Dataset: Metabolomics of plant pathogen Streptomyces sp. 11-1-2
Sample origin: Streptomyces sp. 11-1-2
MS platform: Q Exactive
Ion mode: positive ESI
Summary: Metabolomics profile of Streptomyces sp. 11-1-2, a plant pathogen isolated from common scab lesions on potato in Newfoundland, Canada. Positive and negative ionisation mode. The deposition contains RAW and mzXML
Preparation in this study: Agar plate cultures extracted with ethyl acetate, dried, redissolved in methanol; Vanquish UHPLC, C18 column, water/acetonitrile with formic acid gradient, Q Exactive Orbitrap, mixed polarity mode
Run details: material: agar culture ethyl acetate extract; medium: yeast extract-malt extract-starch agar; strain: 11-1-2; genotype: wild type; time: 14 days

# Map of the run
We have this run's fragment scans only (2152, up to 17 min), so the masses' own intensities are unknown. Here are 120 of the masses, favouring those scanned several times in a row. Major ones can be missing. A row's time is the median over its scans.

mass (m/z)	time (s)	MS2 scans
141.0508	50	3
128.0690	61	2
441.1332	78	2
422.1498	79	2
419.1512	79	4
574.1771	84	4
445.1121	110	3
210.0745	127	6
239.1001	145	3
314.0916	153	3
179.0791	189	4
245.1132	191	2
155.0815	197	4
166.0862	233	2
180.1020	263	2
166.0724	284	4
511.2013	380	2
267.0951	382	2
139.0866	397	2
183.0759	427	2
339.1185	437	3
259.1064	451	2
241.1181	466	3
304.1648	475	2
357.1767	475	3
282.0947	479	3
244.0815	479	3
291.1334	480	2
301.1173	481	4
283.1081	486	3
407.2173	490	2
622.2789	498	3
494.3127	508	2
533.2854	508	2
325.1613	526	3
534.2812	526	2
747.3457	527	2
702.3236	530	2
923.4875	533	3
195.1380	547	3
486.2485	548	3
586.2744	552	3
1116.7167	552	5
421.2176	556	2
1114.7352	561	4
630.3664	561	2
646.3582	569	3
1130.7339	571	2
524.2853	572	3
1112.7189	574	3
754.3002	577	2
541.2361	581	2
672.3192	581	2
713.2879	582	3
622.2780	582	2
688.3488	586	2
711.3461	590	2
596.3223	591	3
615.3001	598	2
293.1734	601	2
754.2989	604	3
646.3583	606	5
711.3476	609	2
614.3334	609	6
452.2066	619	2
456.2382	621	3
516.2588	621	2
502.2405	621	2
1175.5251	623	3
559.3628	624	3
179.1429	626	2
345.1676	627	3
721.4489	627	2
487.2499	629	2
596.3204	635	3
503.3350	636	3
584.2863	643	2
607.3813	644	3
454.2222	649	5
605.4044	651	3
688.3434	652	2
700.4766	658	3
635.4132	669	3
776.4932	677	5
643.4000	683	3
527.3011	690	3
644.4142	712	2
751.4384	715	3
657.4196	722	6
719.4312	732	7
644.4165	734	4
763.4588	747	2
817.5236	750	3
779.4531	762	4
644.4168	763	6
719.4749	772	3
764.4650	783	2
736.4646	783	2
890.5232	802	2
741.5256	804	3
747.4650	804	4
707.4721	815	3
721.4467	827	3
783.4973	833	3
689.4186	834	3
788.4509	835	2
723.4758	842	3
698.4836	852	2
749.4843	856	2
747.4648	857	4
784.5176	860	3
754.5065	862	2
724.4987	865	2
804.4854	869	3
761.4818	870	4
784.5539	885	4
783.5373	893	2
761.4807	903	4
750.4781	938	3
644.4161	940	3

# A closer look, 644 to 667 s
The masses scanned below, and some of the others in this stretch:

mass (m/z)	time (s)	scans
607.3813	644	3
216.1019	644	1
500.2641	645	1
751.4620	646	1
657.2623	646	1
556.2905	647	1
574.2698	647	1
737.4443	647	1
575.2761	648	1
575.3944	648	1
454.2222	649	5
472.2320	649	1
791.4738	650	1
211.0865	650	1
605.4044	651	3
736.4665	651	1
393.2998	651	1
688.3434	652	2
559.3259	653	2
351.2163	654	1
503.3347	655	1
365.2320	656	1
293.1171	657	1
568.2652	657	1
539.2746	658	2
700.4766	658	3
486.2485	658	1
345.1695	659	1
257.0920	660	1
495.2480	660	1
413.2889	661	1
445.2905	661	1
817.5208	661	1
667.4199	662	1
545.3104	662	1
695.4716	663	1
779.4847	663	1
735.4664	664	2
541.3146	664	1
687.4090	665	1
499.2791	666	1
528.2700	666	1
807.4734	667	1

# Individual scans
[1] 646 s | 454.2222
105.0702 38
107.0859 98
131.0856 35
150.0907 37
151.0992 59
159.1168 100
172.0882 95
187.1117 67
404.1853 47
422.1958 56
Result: Ion formula C26H32NO6+; adduct and structure open. Confidence 0.94.
Peak formulas, by exact mass:
  105.0702 C8H9+
  107.0859 C8H11+
  131.0856 C10H11+
  150.0907 C9H12NO+
  151.0992 C9H13NO+•
  159.1168 C12H15+
  172.0882 C12H12O+•
  187.1117 C13H15O+
  404.1853 C25H26NO4+
  422.1958 C25H28NO5+

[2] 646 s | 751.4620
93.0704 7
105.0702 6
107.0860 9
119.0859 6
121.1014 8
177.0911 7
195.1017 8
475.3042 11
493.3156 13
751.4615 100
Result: Small ions: 121.1014 C9H13+, 119.0859 C9H11+, 107.0860 C8H11+, 105.0702 C8H9+, 93.0704 C7H9+.

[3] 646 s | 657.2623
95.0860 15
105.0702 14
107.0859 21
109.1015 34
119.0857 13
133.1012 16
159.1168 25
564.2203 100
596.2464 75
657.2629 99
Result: Small ions: 159.1168 C12H15+, 133.1012 C10H13+, 119.0857 C9H11+, 109.1015 C8H13+, 107.0859 C8H11+, 105.0702 C8H9+, 95.0860 C7H11+. Candidate ion formulas, none certain: C37H41N2O7S+, score 0.14.

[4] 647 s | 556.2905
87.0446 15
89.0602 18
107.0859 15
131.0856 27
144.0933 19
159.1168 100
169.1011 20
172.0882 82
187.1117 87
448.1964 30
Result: Candidate ion formulas, none certain: C31H42NO8+, score 0.87. Assuming C31H42NO8+: fragment formulas: 448.1964 C23H30NO8+, 187.1117 C13H15O+, 169.1011 C13H13+, 159.1168 C12H15+, 131.0856 C10H11+, 107.0859 C8H11+, 87.0446 C4H7O2+.

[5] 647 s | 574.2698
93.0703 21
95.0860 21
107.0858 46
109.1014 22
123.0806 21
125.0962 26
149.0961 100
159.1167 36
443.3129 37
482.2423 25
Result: Small ions: 159.1167 C12H15+, 149.0961 C10H13O+, 125.0962 C8H13O+, 123.0806 C8H11O+, 109.1014 C8H13+, 107.0858 C8H11+, 95.0860 C7H11+, 93.0703 C7H9+.

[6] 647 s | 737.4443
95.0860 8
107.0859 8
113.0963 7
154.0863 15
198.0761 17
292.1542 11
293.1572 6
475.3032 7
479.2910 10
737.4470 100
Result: Small ions: 154.0863 C8H12NO2+, 113.0963 C7H13O+, 107.0859 C8H11+, 95.0860 C7H11+.

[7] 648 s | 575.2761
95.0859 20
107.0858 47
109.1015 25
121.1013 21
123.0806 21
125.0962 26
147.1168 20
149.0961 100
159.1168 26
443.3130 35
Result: Small ions: 159.1168 C12H15+, 149.0961 C10H13O+, 147.1168 C11H15+, 125.0962 C8H13O+, 123.0806 C8H11O+, 121.1013 C9H13+, 109.1015 C8H13+, 107.0858 C8H11+, 95.0859 C7H11+.

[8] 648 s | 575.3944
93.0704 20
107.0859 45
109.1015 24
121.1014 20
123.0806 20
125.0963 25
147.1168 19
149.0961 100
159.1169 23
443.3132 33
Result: Tentative composition C34H55O7+. Confidence 0.62.
Peak formulas, by exact mass:
  93.0704 C7H9+
  107.0859 C8H11+
  109.1015 C8H13+
  121.1014 C9H13+
  123.0806 C8H11O+
  125.0963 C8H13O+
  147.1168 C11H15+
  149.0961 C10H13O+
  159.1169 C12H15+

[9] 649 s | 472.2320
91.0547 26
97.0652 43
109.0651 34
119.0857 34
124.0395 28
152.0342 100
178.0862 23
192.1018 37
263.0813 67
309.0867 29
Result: Small ions: 152.0342 C7H6NO3+, 124.0395 C6H6NO2+, 119.0857 C9H11+, 109.0651 C7H9O+, 97.0652 C6H9O+, 91.0547 C7H7+. Possible markers: 91.0547 (benzyl or tropylium).

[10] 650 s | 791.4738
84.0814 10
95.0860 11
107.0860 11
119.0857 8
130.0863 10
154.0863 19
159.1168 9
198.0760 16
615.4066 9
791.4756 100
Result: Small ions: 159.1168 C12H15+, 154.0863 C8H12NO2+, 130.0863 C6H12NO2+, 119.0857 C9H11+, 107.0860 C8H11+, 95.0860 C7H11+.

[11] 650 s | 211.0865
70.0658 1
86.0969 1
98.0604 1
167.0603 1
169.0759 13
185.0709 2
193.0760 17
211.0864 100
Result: 1-acetyl beta carboline, CC(=O)c1nccc2c1[nH]c1ccccc12; C13H10N2O, [M+H]+. No standard was run. Confidence 0.92.
Peak formulas, by exact mass:
  169.0759 C11H9N2+
  185.0709 C11H9N2O+
  193.0760 C13H9N2+
  211.0864 C13H11N2O+ (precursor)
Ranked candidates for C13H10N2O [M+H]+:
  1-acetyl beta carboline, CC(=O)c1nccc2c1[nH]c1ccccc12, p=92%
  not listed, p=8%

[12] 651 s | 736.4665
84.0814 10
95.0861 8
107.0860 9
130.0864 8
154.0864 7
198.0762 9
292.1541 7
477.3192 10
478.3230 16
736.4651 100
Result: Small ions: 154.0864 C8H12NO2+, 130.0864 C6H12NO2+, 107.0860 C8H11+, 95.0861 C7H11+, 84.0814 C5H10N+. Possible markers: 84.0814 (lysine or pipecolate immonium).

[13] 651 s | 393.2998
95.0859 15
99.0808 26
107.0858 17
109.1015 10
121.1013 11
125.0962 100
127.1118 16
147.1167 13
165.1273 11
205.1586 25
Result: Ion formula C24H41O4+; adduct and structure open. Confidence 0.99.
Peak formulas, by exact mass:
  95.0859 C7H11+
  99.0808 C6H11O+
  107.0858 C8H11+
  109.1015 C8H13+
  121.1013 C9H13+
  125.0962 C8H13O+
  127.1118 C8H15O+
  147.1167 C11H15+
  165.1273 C11H17O+
  205.1586 C14H21O+

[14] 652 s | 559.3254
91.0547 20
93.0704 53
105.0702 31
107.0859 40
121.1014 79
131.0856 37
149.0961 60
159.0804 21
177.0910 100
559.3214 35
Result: Tentative composition C30H48NaO8+. A better scan would help confirm this. Confidence 0.72.
Peak formulas, by exact mass:
  91.0547 C7H7+
  93.0704 C7H9+
  105.0702 C8H9+
  107.0859 C8H11+
  121.1014 C9H13+
  131.0856 C10H11+
  149.0961 C10H13O+
  159.0804 C11H11O+
  177.0910 C11H13O2+
  559.3214 C30H48NaO8+ (precursor)

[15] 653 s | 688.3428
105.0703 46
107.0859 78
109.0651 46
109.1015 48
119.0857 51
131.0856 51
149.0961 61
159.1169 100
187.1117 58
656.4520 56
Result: Small ions: 159.1169 C12H15+, 149.0961 C10H13O+, 131.0856 C10H11+, 119.0857 C9H11+, 109.1015 C8H13+, 109.0651 C7H9O+, 107.0859 C8H11+, 105.0703 C8H9+.

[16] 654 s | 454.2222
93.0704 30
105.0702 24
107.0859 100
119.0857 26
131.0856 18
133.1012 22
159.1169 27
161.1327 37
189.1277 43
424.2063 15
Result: Tentative composition C26H32NO6+. A better scan would help confirm this. Confidence 0.89.
Peak formulas, by exact mass:
  93.0704 C7H9+
  105.0702 C8H9+
  107.0859 C8H11+
  119.0857 C9H11+
  131.0856 C10H11+
  133.1012 C10H13+
  159.1169 C12H15+
  161.1327 C12H17+
  189.1277 C13H17O+

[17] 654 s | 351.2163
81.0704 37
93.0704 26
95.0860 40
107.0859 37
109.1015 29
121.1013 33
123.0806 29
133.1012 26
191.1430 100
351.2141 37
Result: Ion formula C20H31O5+; adduct and structure open. This ion alone may not settle the call. Confidence 0.97.
Peak formulas, by exact mass:
  81.0704 C6H9+
  93.0704 C7H9+
  95.0860 C7H11+
  107.0859 C8H11+
  109.1015 C8H13+
  121.1013 C9H13+
  123.0806 C8H11O+
  133.1012 C10H13+
  191.1430 C13H19O+
  351.2141 C20H31O5+ (precursor)

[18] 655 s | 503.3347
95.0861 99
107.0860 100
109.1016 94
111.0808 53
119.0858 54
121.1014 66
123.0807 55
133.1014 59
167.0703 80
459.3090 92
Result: Ion formula C30H47O6+; adduct and structure open. Confidence 0.99.
Peak formulas, by exact mass:
  95.0861 C7H11+
  107.0860 C8H11+
  109.1016 C8H13+
  111.0808 C7H11O+
  119.0858 C9H11+
  121.1014 C9H13+
  123.0807 C8H11O+
  133.1014 C10H13+
  167.0703 C9H11O3+

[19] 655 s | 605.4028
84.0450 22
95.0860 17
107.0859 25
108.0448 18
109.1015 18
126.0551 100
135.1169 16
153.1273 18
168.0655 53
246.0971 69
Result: Tentative composition C35H57O8+. A better scan would help confirm this. Much of the strong signal is not assigned to this ion.

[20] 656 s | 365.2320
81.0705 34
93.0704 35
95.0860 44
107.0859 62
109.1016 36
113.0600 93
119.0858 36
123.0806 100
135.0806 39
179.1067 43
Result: Ion formula C21H33O5+; adduct and structure open. Confidence 1.00.
Peak formulas, by exact mass:
  81.0705 C6H9+
  93.0704 C7H9+
  95.0860 C7H11+
  107.0859 C8H11+
  109.1016 C8H13+
  113.0600 C6H9O2+
  119.0858 C9H11+
  123.0806 C8H11O+
  135.0806 C9H11O+
  179.1067 C11H15O2+

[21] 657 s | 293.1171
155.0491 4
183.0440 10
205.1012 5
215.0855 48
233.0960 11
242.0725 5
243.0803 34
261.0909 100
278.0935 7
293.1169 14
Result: Ion formula C19H17O3+; adduct and structure open. Confidence 1.00.
Peak formulas, by exact mass:
  155.0491 C11H7O+
  183.0440 C12H7O2+
  205.1012 C16H13+
  215.0855 C17H11+
  233.0960 C17H13O+
  243.0803 C18H11O+
  261.0909 C18H13O2+
  293.1169 C19H17O3+ (precursor)

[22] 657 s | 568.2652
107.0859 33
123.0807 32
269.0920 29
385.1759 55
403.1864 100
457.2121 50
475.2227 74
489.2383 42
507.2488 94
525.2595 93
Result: Tentative composition C30H38N3O8+. Confidence 0.78.
Peak formulas, by exact mass:
  107.0859 C8H11+
  123.0807 C8H11O+
  269.0920 C15H13N2O3+
  385.1759 C21H25N2O5+
  403.1864 C21H27N2O6+
  457.2121 C28H29N2O4+
  475.2227 C28H31N2O5+
  489.2383 C29H33N2O5+
  507.2488 C29H35N2O6+
  525.2595 C29H37N2O7+

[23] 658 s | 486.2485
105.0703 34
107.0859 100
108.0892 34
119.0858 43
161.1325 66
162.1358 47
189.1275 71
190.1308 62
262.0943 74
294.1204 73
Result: Small ions: 161.1325 C12H17+, 119.0858 C9H11+, 107.0859 C8H11+, 105.0703 C8H9+.

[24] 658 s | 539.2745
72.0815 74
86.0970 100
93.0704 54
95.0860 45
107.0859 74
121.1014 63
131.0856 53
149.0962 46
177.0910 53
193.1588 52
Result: Small ions: 149.0962 C10H13O+, 131.0856 C10H11+, 121.1014 C9H13+, 107.0859 C8H11+, 95.0860 C7H11+, 93.0704 C7H9+, 86.0970 C5H12N+. Possible markers: 86.0970 (leucine or isoleucine immonium).

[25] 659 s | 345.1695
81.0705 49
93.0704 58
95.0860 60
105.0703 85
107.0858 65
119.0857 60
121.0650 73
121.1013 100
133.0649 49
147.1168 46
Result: Ion formula C20H25O5+; adduct and structure open. Confidence 1.00.
Peak formulas, by exact mass:
  81.0705 C6H9+
  93.0704 C7H9+
  95.0860 C7H11+
  105.0703 C8H9+
  107.0858 C8H11+
  119.0857 C9H11+
  121.0650 C8H9O+
  121.1013 C9H13+
  133.0649 C9H9O+
  147.1168 C11H15+

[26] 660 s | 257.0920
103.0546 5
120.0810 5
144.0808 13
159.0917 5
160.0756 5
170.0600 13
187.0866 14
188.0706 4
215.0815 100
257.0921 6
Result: C14H13N2O3+; most likely C14H12N2O3 as [M+H]+. No structure assigned. Confidence 0.84.
Peak formulas, by exact mass:
  103.0546 C8H7+
  120.0810 C8H10N+
  144.0808 C10H10N+
  159.0917 C10H11N2+
  160.0756 C10H10NO+
  170.0600 C11H8NO+
  187.0866 C11H11N2O+
  188.0706 C11H10NO2+
  215.0815 C12H11N2O2+
  257.0921 C14H13N2O3+ (precursor)
Ranked candidates for C14H12N2O3 [M+H]+:
  N-[3-(aziridin-1-yl)-1,4-dioxonaphthalen-2-yl]acetamide, CC(=O)NC1=C(N2CC2)C(=O)c2ccccc2C1=O, p=6%
  CC(=O)NC1=CC(=O)C(Cc2ccccc2)=NC1=O (in silico), p=4%
  not listed, p=90%

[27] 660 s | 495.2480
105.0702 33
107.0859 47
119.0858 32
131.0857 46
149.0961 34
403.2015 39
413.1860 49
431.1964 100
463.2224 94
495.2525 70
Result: Precursor loses CH4O to 463.2224. Small ions: 149.0961 C10H13O+, 131.0857 C10H11+, 119.0858 C9H11+, 107.0859 C8H11+, 105.0702 C8H9+. Candidate ion formulas, none certain: C24H41NaO7P+, score 0.10.

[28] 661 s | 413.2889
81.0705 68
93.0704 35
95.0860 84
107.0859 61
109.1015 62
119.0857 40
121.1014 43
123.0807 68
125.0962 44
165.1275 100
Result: Tentative composition C23H41O6+. Confidence 0.58.
Peak formulas, by exact mass:
  81.0705 C6H9+
  93.0704 C7H9+
  95.0860 C7H11+
  107.0859 C8H11+
  109.1015 C8H13+
  119.0857 C9H11+
  121.1014 C9H13+
  123.0807 C8H11O+
  125.0962 C8H13O+
  165.1275 C11H17O+

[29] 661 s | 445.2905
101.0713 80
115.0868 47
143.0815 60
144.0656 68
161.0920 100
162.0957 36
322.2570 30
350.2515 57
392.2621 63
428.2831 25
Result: Small ions: 161.0920 C6H13N2O3+, 144.0656 C6H10NO3+, 143.0815 C6H11N2O2+, 115.0868 C5H11N2O+, 101.0713 C4H9N2O+. Candidate ion formulas, none certain: C22H41N2O7+, score 0.15.

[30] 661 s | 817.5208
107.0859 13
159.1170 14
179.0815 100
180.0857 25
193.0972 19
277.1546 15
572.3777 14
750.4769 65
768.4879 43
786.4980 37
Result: Small ions: 159.1170 C12H15+, 107.0859 C8H11+.

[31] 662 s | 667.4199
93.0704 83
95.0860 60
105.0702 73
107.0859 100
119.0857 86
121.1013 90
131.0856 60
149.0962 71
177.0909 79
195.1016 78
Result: Candidate ion formulas, none certain: C40H59O8+, score 0.75. The first would be C40H58O8 as [M+H]+. Assuming C40H59O8+: peaks explained: 195.1016 C11H15O3+, 177.0909 C11H13O2+, 149.0962 C10H13O+, 131.0856 C10H11+, 121.1013 C9H13+, 119.0857 C9H11+, 107.0859 C8H11+, 105.0702 C8H9+, 95.0860 C7H11+, 93.0704 C7H9+.

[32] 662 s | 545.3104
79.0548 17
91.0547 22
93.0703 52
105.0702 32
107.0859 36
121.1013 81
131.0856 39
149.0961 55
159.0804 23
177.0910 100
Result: Tentative composition C31H45O8+. Confidence 0.65.
Peak formulas, by exact mass:
  79.0548 C6H7+
  91.0547 C7H7+
  93.0703 C7H9+
  105.0702 C8H9+
  107.0859 C8H11+
  121.1013 C9H13+
  131.0856 C10H11+
  149.0961 C10H13O+
  159.0804 C11H11O+
  177.0910 C11H13O2+

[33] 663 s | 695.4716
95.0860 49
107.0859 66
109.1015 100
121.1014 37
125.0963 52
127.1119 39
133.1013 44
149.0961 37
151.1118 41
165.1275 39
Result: Tentative composition C39H67O10+. Confidence 0.79.
Peak formulas, by exact mass:
  95.0860 C7H11+
  107.0859 C8H11+
  109.1015 C8H13+
  121.1014 C9H13+
  125.0963 C8H13O+
  127.1119 C8H15O+
  133.1013 C10H13+
  149.0961 C10H13O+
  151.1118 C10H15O+
  165.1275 C11H17O+
Ranked candidates for C39H66O10 [M+H]+:
  CC1CC(C)C(O)(CO)OC1C1CC(C)C(C2(C)CCC(C3(C)CC(C)C4(OC(CC5CCC(C)C(C(C)C(=O)O)O5)CCC4C)O3)O2)O1, p=5%
  COC1CC(CC2CCC(C)C(C(C)C(=O)O)O2)OC2(OC(C)(C3CCC(C)(C4OC(C5OC(O)C(C)CC5C)CC4C)O3)CC2C)C1C, p=5%
  CC(=CC(C)C(=O)O)CCC(O)CC1CC(O)C(C)C2(O1)OC(C)(C1CCC(C)(C3OC(C4OC(CO)C(C)CC4C)CC3C)O1)CC2C, p=4%
  not listed, p=86%

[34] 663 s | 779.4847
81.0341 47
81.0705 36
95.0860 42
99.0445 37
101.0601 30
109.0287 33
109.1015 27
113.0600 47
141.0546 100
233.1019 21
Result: Small ions: 141.0546 C7H9O3+, 113.0600 C6H9O2+, 109.1015 C8H13+, 109.0287 C6H5O2+, 101.0601 C5H9O2+, 99.0445 C5H7O2+, 95.0860 C7H11+, 81.0705 C6H9+, 81.0341 C5H5O+.

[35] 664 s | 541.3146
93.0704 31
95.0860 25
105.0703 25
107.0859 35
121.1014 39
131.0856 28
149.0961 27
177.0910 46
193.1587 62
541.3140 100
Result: Tentative composition C32H45O7+. Confidence 0.86.
Peak formulas, by exact mass:
  93.0704 C7H9+
  95.0860 C7H11+
  105.0703 C8H9+
  107.0859 C8H11+
  121.1014 C9H13+
  131.0856 C10H11+
  149.0961 C10H13O+
  177.0910 C11H13O2+
  193.1587 C13H21O+
  541.3140 C32H45O7+ (precursor)

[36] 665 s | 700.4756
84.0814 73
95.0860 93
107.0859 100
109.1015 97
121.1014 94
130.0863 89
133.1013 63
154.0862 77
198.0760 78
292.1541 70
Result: Small ions: 154.0862 C8H12NO2+, 133.1013 C10H13+, 130.0863 C6H12NO2+, 121.1014 C9H13+, 109.1015 C8H13+, 107.0859 C8H11+, 95.0860 C7H11+, 84.0814 C5H10N+. Possible markers: 84.0814 (lysine or pipecolate immonium). Candidate ion formulas, none certain: C39H67NNaO8+, score 0.14.

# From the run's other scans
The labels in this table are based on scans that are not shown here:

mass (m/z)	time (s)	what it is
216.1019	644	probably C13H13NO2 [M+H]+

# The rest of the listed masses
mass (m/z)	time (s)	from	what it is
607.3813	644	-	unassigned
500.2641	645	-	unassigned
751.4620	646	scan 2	unassigned
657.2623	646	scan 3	unassigned
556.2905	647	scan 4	unassigned
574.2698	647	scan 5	unassigned
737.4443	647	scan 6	unassigned
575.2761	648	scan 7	unassigned
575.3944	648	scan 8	tentatively C34H55O7+
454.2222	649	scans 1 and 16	C26H32NO6+
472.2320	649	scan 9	unassigned
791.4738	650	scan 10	unassigned
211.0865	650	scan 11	1-acetyl beta carboline, C13H10N2O [M+H]+
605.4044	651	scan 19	tentatively C35H57O8+ (the spectrum may be mixed)
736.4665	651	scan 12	unassigned
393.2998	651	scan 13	C24H41O4+
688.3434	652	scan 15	unassigned
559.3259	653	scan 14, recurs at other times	tentatively C30H48NaO8+ (perhaps background, or a peak's tail)
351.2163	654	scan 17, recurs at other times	probably C20H31O5+ (perhaps background, or a peak's tail)
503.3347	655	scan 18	C30H47O6+
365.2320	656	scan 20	C21H33O5+
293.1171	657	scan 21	C19H17O3+
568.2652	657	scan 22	tentatively C30H38N3O8+
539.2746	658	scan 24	unassigned
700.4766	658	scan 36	unassigned
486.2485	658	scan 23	unassigned
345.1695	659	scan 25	C20H25O5+
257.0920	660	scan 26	probably C14H12N2O3 [M+H]+
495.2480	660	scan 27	unassigned
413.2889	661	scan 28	tentatively C23H41O6+
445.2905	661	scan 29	unassigned
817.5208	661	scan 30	unassigned
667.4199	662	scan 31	unassigned
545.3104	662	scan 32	tentatively C31H45O8+
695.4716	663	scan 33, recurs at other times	tentatively C39H67O10+ (perhaps background, or a peak's tail)
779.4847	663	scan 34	unassigned
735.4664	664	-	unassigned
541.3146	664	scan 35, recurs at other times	tentatively C32H45O7+ (perhaps background, or a peak's tail)
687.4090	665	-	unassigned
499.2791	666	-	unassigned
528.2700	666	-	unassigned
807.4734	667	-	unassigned